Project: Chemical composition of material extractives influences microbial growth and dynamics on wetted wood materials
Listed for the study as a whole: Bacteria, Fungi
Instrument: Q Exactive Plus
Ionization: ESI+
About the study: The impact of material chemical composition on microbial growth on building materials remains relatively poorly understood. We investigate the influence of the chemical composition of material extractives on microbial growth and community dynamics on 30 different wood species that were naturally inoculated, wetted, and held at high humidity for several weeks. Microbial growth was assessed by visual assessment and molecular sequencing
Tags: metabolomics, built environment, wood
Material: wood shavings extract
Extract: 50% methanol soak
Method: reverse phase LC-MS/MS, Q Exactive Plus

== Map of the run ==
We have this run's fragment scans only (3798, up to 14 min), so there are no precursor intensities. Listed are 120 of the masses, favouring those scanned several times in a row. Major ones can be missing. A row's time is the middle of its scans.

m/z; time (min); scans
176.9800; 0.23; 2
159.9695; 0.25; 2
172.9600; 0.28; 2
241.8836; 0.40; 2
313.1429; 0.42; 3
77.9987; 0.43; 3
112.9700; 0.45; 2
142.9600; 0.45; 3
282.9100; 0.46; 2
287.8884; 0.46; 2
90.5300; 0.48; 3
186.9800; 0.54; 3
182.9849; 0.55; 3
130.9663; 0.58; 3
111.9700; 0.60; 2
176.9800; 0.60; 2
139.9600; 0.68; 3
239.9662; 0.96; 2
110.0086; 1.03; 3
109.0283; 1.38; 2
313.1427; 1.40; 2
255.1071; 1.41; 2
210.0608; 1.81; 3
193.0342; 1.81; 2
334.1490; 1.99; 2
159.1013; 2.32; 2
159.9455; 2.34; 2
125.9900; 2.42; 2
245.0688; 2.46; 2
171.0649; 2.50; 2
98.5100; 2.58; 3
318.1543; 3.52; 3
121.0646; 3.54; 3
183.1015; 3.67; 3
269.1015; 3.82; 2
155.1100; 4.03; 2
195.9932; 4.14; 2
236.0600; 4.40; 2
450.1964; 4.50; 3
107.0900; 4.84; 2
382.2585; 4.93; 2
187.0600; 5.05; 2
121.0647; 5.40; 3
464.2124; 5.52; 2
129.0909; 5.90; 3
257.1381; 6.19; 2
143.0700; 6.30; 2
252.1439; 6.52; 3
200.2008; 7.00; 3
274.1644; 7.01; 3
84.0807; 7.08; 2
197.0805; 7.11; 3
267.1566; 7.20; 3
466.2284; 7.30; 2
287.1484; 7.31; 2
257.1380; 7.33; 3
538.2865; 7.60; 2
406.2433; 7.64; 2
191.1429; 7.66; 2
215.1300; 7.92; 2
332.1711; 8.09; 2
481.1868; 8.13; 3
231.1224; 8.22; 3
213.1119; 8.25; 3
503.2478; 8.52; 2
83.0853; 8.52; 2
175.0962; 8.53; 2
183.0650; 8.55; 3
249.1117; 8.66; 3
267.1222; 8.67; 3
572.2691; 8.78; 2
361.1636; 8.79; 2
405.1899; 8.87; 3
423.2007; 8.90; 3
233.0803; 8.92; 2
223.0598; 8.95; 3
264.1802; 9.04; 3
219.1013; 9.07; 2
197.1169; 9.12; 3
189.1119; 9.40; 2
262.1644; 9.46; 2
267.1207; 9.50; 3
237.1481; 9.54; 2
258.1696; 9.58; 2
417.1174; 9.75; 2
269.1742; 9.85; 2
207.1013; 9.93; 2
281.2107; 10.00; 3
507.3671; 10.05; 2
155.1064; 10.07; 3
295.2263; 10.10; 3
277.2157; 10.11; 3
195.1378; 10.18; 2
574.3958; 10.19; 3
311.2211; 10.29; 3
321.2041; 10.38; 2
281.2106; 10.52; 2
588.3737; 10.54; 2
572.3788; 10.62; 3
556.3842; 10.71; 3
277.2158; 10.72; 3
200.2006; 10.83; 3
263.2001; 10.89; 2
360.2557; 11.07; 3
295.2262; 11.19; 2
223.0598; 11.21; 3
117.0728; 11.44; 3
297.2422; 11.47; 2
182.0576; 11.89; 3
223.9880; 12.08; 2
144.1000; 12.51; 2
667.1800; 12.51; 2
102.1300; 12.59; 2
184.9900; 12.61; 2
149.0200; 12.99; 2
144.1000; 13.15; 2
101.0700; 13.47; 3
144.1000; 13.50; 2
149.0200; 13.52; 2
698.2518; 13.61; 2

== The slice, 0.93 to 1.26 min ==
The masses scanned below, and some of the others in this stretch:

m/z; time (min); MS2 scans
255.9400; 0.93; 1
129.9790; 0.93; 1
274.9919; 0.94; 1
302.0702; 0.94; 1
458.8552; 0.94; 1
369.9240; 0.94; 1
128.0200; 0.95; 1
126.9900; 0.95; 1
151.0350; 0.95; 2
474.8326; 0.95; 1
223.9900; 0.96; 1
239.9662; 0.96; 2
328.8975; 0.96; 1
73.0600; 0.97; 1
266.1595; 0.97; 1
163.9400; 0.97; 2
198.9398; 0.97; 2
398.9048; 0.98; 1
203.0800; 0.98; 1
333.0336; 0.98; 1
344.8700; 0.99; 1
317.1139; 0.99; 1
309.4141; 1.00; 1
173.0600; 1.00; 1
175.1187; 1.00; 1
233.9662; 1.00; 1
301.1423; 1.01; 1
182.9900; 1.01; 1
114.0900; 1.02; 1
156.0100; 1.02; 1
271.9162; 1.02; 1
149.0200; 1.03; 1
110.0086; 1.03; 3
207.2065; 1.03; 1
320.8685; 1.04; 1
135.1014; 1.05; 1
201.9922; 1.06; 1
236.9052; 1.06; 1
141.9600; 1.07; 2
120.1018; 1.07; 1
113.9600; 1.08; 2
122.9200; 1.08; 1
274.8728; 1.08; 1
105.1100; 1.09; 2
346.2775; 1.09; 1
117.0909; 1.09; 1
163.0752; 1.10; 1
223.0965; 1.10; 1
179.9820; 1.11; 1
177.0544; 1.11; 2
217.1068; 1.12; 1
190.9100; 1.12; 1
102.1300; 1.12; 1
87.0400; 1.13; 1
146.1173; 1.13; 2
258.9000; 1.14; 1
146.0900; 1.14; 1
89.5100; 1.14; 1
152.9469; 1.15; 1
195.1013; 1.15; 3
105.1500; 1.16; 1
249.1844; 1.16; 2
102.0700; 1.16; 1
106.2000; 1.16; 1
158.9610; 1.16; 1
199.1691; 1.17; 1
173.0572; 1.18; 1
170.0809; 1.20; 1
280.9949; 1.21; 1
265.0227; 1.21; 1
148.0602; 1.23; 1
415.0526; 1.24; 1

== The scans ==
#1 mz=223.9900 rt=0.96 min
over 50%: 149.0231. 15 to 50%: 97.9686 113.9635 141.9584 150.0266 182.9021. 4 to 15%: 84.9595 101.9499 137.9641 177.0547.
Reads as inorganic or metal-containing ion. Estimated probability 0.80.

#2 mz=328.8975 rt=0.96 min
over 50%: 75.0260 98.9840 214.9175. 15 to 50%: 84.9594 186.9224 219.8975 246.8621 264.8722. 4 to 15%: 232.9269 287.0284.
Reads as inorganic or metal-containing ion. Estimated probability 0.80.

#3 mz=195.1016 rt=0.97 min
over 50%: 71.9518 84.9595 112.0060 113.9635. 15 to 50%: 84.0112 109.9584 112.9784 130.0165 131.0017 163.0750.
Ion C11H15O3+, likely [M+H]+ of C11H14O3; structure open. Some main peaks are unassigned, so the spectrum may be mixed.

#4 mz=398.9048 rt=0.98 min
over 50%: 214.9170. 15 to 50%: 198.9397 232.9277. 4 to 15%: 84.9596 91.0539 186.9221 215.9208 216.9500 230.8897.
Reads as inorganic or metal-containing ion. Estimated probability 0.80.

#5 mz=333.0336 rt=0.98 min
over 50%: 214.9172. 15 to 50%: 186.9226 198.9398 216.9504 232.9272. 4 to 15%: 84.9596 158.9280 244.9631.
Reads as inorganic or metal-containing ion. Estimated probability 0.80.

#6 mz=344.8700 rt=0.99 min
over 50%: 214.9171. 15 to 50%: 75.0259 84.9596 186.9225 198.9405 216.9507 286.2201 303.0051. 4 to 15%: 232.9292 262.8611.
Reads as inorganic or metal-containing ion. Estimated probability 0.80.

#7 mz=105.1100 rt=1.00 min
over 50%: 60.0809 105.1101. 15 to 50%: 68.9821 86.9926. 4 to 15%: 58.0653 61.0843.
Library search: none. No confident formula.

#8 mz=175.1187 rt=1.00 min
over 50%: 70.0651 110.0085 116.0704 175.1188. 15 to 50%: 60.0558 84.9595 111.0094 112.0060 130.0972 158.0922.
The ion is C6H15N4O2+. Some main peaks are unassigned, so the spectrum may be mixed.

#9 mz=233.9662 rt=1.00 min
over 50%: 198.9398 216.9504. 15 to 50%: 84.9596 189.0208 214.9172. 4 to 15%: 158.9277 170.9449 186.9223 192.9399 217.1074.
Reads as inorganic or metal-containing ion. Estimated probability 0.80.

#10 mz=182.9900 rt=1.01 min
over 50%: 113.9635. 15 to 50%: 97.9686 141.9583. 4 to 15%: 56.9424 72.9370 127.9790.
Reads as inorganic or metal-containing ion. Estimated probability 0.80.

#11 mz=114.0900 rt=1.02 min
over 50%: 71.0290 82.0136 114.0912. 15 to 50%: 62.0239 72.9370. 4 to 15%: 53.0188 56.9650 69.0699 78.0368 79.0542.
The ion is C6H12NO+. Some main peaks are unassigned, so the spectrum may be mixed.

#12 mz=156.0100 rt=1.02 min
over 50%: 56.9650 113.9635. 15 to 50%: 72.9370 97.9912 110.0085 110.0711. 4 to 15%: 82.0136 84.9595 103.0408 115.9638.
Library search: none. No confident formula. Losses from the precursor: C3H6 to 113.9635.

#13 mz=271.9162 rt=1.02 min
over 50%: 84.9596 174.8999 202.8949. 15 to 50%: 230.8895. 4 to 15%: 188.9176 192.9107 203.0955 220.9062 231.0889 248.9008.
Reads as inorganic or metal-containing ion. Estimated probability 0.80.

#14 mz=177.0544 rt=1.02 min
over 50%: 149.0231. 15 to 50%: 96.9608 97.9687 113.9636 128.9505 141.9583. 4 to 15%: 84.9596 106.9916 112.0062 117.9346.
[M+H-H2O]+ of C10H10O4; best candidate, uncertain: Monoethyl phthalate, CCOC(=O)c1ccccc1C(=O)O. Some main peaks are unassigned, so the spectrum may be mixed.

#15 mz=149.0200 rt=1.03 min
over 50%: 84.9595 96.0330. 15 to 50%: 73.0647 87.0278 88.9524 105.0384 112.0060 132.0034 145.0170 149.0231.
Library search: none. No confident formula.

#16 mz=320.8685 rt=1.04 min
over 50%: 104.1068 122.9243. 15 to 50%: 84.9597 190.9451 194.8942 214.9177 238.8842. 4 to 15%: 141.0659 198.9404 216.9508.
Reads as inorganic or metal-containing ion. Estimated probability 0.80.

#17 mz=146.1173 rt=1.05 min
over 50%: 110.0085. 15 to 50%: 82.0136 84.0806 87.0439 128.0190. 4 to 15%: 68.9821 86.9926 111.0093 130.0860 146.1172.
Ion formula probably C7H16NO2+. Some main peaks are unassigned, so the spectrum may be mixed.

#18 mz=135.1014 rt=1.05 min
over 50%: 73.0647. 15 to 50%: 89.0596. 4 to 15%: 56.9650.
Ion C6H15O3+, likely [M+H]+ of C6H14O3; structure open. Estimated probability 0.99. Class: Organooxygen compounds.
Peak formulas, by exact mass:
  73.0647: C4H9O+
  89.0596: C4H9O2+
Chance of each structure for C6H14O3 [M+H]+:
  2-(2-Ethoxyethoxy)ethanol, CCOCCOCCO, p=0.59
  not listed, p=0.41

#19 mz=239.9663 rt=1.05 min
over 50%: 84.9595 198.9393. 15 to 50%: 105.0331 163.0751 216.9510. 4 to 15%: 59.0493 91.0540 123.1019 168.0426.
Reads as inorganic or metal-containing ion. Estimated probability 0.80.

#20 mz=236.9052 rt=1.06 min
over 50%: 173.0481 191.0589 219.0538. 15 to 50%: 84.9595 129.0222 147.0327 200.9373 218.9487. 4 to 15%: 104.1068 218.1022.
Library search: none. No confident formula.

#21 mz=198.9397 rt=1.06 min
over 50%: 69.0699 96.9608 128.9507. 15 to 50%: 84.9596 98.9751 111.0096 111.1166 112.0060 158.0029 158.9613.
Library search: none. No confident formula.

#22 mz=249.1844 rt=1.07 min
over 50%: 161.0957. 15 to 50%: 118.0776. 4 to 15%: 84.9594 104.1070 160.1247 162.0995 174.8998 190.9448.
Ion C16H25O2+, likely [M+H]+ of C16H24O2; structure open. Estimated probability 0.86.
Peak formulas, by exact mass:
  118.0776: C9H10+•
  161.0957: C11H13O+

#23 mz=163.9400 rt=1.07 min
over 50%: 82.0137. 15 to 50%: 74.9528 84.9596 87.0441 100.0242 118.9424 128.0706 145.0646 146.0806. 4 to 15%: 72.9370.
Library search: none. No confident formula.

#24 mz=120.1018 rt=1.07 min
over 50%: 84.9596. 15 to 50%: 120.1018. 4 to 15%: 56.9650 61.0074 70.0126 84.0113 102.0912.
Ion formula probably C5H14NO2+. Some main peaks are unassigned, so the spectrum may be mixed.

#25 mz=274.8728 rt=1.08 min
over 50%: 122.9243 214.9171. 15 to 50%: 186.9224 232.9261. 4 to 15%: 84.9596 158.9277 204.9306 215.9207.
Reads as inorganic or metal-containing ion. Estimated probability 0.80.

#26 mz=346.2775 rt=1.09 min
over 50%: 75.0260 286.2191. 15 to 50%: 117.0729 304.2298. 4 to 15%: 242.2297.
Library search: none. Formula candidates: C19H40NO2S+ 0.20. Losses from the precursor: C3H6 to 304.2298.

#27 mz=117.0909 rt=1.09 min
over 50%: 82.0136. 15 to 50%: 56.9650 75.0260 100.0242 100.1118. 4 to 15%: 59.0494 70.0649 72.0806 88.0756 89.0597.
Ion C6H13O2+, likely [M+H]+ of C6H12O2; structure open. Some main peaks are unassigned, so the spectrum may be mixed.

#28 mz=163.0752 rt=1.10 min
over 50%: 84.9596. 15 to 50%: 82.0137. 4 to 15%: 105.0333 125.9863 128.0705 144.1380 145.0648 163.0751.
The ion is C10H11O2+. May be an in-source fragment. Some main peaks are unassigned, so the spectrum may be mixed.

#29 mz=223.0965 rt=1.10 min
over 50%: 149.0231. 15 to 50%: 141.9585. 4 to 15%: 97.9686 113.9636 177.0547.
Likely Diethyl phthalate, CCOC(=O)c1ccccc1C(=O)OCC or a close isomer (C12H14O4, [M+H]+). Estimated probability 0.82. Class: Benzene and substituted derivatives.
Peak formulas, by exact mass:
  149.0231: C8H5O3+
  177.0547: C10H9O3+
Chance of each structure for C12H14O4 [M+H]+:
  Diethyl phthalate, CCOC(=O)c1ccccc1C(=O)OCC, p=0.48
  not listed, p=0.52

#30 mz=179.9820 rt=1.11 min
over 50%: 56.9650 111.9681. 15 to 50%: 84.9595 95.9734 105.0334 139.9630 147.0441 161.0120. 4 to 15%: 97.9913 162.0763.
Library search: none. No confident formula.

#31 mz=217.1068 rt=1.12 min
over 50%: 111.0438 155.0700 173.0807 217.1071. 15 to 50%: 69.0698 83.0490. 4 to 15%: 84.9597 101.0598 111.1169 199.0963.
Tentatively Lactone G (AA-DEG), O=C1CCCCC(=O)OCCOCCO1 or a related isomer (C10H16O5, [M+H]+). Estimated probability 0.67.
Peak formulas, by exact mass:
  69.0698: C5H9+
  83.0490: C5H7O+
  101.0598: C5H9O2+
  111.0438: C6H7O2+
  111.1169: C8H15+
  155.0700: C8H11O3+
  173.0807: C8H13O4+
  199.0963: C10H15O4+
  217.1071: C10H17O5+ (precursor)
Chance of each structure:
  Lactone G (AA-DEG), O=C1CCCCC(=O)OCCOCCO1 as [M+H]+, p=0.33
  bis(2-hydroxyethyl) hexanedioate, O=C(CCCCC(=O)OCCO)OCCO as [M+H-H2O]+, p=0.07
  6-[2-(2-hydroxyethoxy)ethoxy]-6-oxohexanoic acid, O=C(O)CCCCC(=O)OCCOCCO as [M+H-H2O]+, p=0.06
  not listed, p=0.54

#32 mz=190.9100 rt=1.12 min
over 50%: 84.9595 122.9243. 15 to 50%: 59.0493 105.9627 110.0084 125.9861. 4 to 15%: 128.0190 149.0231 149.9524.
Reads as inorganic or metal-containing ion. Estimated probability 0.80.

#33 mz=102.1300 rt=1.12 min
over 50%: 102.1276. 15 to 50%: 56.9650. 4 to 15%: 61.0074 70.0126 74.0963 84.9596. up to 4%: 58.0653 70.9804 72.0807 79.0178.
Ion C6H16N+, likely [M+H]+ of C6H15N; structure open.

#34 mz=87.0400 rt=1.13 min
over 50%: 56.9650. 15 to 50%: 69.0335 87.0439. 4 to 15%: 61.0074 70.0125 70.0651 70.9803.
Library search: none. No confident formula. Losses from the precursor: NH3 to 70.0125.

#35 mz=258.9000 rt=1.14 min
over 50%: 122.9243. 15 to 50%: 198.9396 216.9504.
Reads as inorganic or metal-containing ion. Estimated probability 0.80.

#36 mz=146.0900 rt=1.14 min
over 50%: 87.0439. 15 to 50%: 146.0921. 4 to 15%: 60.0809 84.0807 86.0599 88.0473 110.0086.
Ion C5H12N3O2+, likely [M+H]+ of C5H11N3O2; structure open. Estimated probability 0.83.
Peak formulas, by exact mass:
  60.0809: C3H10N+
  86.0599: C4H8NO+
  87.0439: C4H7O2+
  146.0921: C5H12N3O2+ (precursor)
Chance of each structure for C5H11N3O2 [M+H]+:
  4-guanidinobutanoic acid, NC(N)=NCCCC(=O)O, p=0.21
  4-(hydrazinylmethylideneamino)butanoic acid, NN=CNCCCC(=O)O, p=0.08
  methyl 3-(diaminomethylideneamino)propanoate, COC(=O)CCNC(=N)N (in silico), p=0.05
  not listed, p=0.66

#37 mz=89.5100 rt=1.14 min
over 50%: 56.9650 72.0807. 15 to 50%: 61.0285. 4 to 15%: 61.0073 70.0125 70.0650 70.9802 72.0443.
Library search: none. No confident formula.

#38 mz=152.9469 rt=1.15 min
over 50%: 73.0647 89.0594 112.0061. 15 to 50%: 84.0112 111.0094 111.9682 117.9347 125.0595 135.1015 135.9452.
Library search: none. No confident formula.

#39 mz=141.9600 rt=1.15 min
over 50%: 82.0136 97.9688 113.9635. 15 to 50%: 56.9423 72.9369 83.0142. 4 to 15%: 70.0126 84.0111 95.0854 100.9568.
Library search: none. No confident formula.

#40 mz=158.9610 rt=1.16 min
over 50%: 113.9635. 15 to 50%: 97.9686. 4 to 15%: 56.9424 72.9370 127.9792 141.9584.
Reads as inorganic or metal-containing ion. Estimated probability 0.80.

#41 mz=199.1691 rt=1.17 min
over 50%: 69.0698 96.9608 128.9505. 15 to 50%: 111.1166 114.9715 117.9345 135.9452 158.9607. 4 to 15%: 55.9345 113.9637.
Ion formula probably C12H23O2+. Some main peaks are unassigned, so the spectrum may be mixed.

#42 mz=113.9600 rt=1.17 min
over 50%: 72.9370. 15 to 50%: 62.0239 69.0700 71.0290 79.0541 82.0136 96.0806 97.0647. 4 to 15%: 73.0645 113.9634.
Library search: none. No confident formula.

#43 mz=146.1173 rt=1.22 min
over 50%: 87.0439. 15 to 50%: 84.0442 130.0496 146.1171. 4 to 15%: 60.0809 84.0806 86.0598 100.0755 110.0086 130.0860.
The ion is C7H16NO2+. Estimated probability 1.00.
Peak formulas, by exact mass:
  60.0809: C3H10N+
  84.0442: C4H6NO+
  84.0806: C5H10N+
  86.0598: C4H8NO+
  87.0439: C4H7O2+
  100.0755: C5H10NO+
  130.0860: C6H12NO2+
  146.1171: C7H16NO2+ (precursor)

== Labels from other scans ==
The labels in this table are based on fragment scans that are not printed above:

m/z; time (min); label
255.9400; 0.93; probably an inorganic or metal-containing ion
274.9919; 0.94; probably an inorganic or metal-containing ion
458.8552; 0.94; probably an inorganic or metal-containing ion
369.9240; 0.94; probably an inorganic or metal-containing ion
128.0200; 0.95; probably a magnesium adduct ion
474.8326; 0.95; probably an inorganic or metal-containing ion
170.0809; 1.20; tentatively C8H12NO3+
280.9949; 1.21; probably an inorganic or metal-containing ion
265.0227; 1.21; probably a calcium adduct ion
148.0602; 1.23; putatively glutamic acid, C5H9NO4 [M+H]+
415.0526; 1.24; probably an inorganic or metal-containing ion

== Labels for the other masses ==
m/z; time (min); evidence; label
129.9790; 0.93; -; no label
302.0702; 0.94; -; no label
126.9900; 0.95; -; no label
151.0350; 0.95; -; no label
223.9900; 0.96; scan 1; probably an inorganic or metal-containing ion
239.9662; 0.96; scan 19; probably an inorganic or metal-containing ion
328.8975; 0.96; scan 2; probably an inorganic or metal-containing ion
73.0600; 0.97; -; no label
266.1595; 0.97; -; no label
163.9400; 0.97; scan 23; no label
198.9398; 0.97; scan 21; no label
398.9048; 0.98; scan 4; probably an inorganic or metal-containing ion
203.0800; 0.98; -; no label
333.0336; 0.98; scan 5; probably an inorganic or metal-containing ion
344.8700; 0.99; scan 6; probably an inorganic or metal-containing ion
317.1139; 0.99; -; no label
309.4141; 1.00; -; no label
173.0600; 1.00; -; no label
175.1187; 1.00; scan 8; probably C6H15N4O2+ (the spectrum may be mixed)
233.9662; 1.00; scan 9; probably an inorganic or metal-containing ion
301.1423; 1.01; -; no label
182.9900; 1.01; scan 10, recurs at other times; probably an inorganic or metal-containing ion (perhaps background, or a peak's tail)
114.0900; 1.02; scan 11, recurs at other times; probably C6H12NO+ (the spectrum may be mixed) (perhaps background, or a peak's tail)
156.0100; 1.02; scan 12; no label
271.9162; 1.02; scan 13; probably an inorganic or metal-containing ion
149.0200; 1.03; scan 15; no label
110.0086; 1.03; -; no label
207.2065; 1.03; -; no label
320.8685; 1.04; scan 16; probably an inorganic or metal-containing ion
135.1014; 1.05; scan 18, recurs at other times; probably C6H14O3 [M+H]+ (perhaps background, or a peak's tail)
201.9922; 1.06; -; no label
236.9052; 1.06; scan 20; no label
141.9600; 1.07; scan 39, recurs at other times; no label (perhaps background, or a peak's tail)
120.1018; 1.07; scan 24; tentatively C5H14NO2+ (the spectrum may be mixed)
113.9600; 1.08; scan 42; no label
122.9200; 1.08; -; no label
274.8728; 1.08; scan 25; probably an inorganic or metal-containing ion
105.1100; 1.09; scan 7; no label
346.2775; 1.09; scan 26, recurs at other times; no label (perhaps background, or a peak's tail)
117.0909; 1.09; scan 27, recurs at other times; probably C6H12O2 [M+H]+ (the spectrum may be mixed) (perhaps background, or a peak's tail)
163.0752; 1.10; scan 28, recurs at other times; probably C10H11O2+ (the spectrum may be mixed) (perhaps background, or a peak's tail)
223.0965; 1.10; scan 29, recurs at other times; likely Diethyl phthalate or an isomer, C12H14O4 [M+H]+, usually a lab contaminant (perhaps background, or a peak's tail)
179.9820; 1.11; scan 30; no label
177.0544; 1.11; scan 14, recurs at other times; tentatively Monoethyl phthalate, C10H10O4 [M+H-H2O]+ (the spectrum may be mixed), usually a lab contaminant (perhaps background, or a peak's tail)
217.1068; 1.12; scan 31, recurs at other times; tentatively Lactone G (AA-DEG) or an isomer, C10H16O5 [M+H]+, usually a lab contaminant (perhaps background, or a peak's tail)
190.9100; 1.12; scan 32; probably an inorganic or metal-containing ion
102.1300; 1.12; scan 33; probably C6H15N [M+H]+
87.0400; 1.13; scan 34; no label
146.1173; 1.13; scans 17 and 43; tentatively C7H16NO2+ (the spectrum may be mixed)
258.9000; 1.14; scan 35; probably an inorganic or metal-containing ion
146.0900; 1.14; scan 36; probably C5H11N3O2 [M+H]+
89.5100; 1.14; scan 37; no label
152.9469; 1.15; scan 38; no label
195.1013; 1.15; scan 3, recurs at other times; probably C11H14O3 [M+H]+ (the spectrum may be mixed) (perhaps background, or a peak's tail)
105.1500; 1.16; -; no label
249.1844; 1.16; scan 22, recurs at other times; probably C16H24O2 [M+H]+ (perhaps background, or a peak's tail)
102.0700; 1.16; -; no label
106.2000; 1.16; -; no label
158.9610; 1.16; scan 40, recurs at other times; probably an inorganic or metal-containing ion (perhaps background, or a peak's tail)
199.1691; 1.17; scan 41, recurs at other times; tentatively C12H23O2+ (the spectrum may be mixed) (perhaps background, or a peak's tail)
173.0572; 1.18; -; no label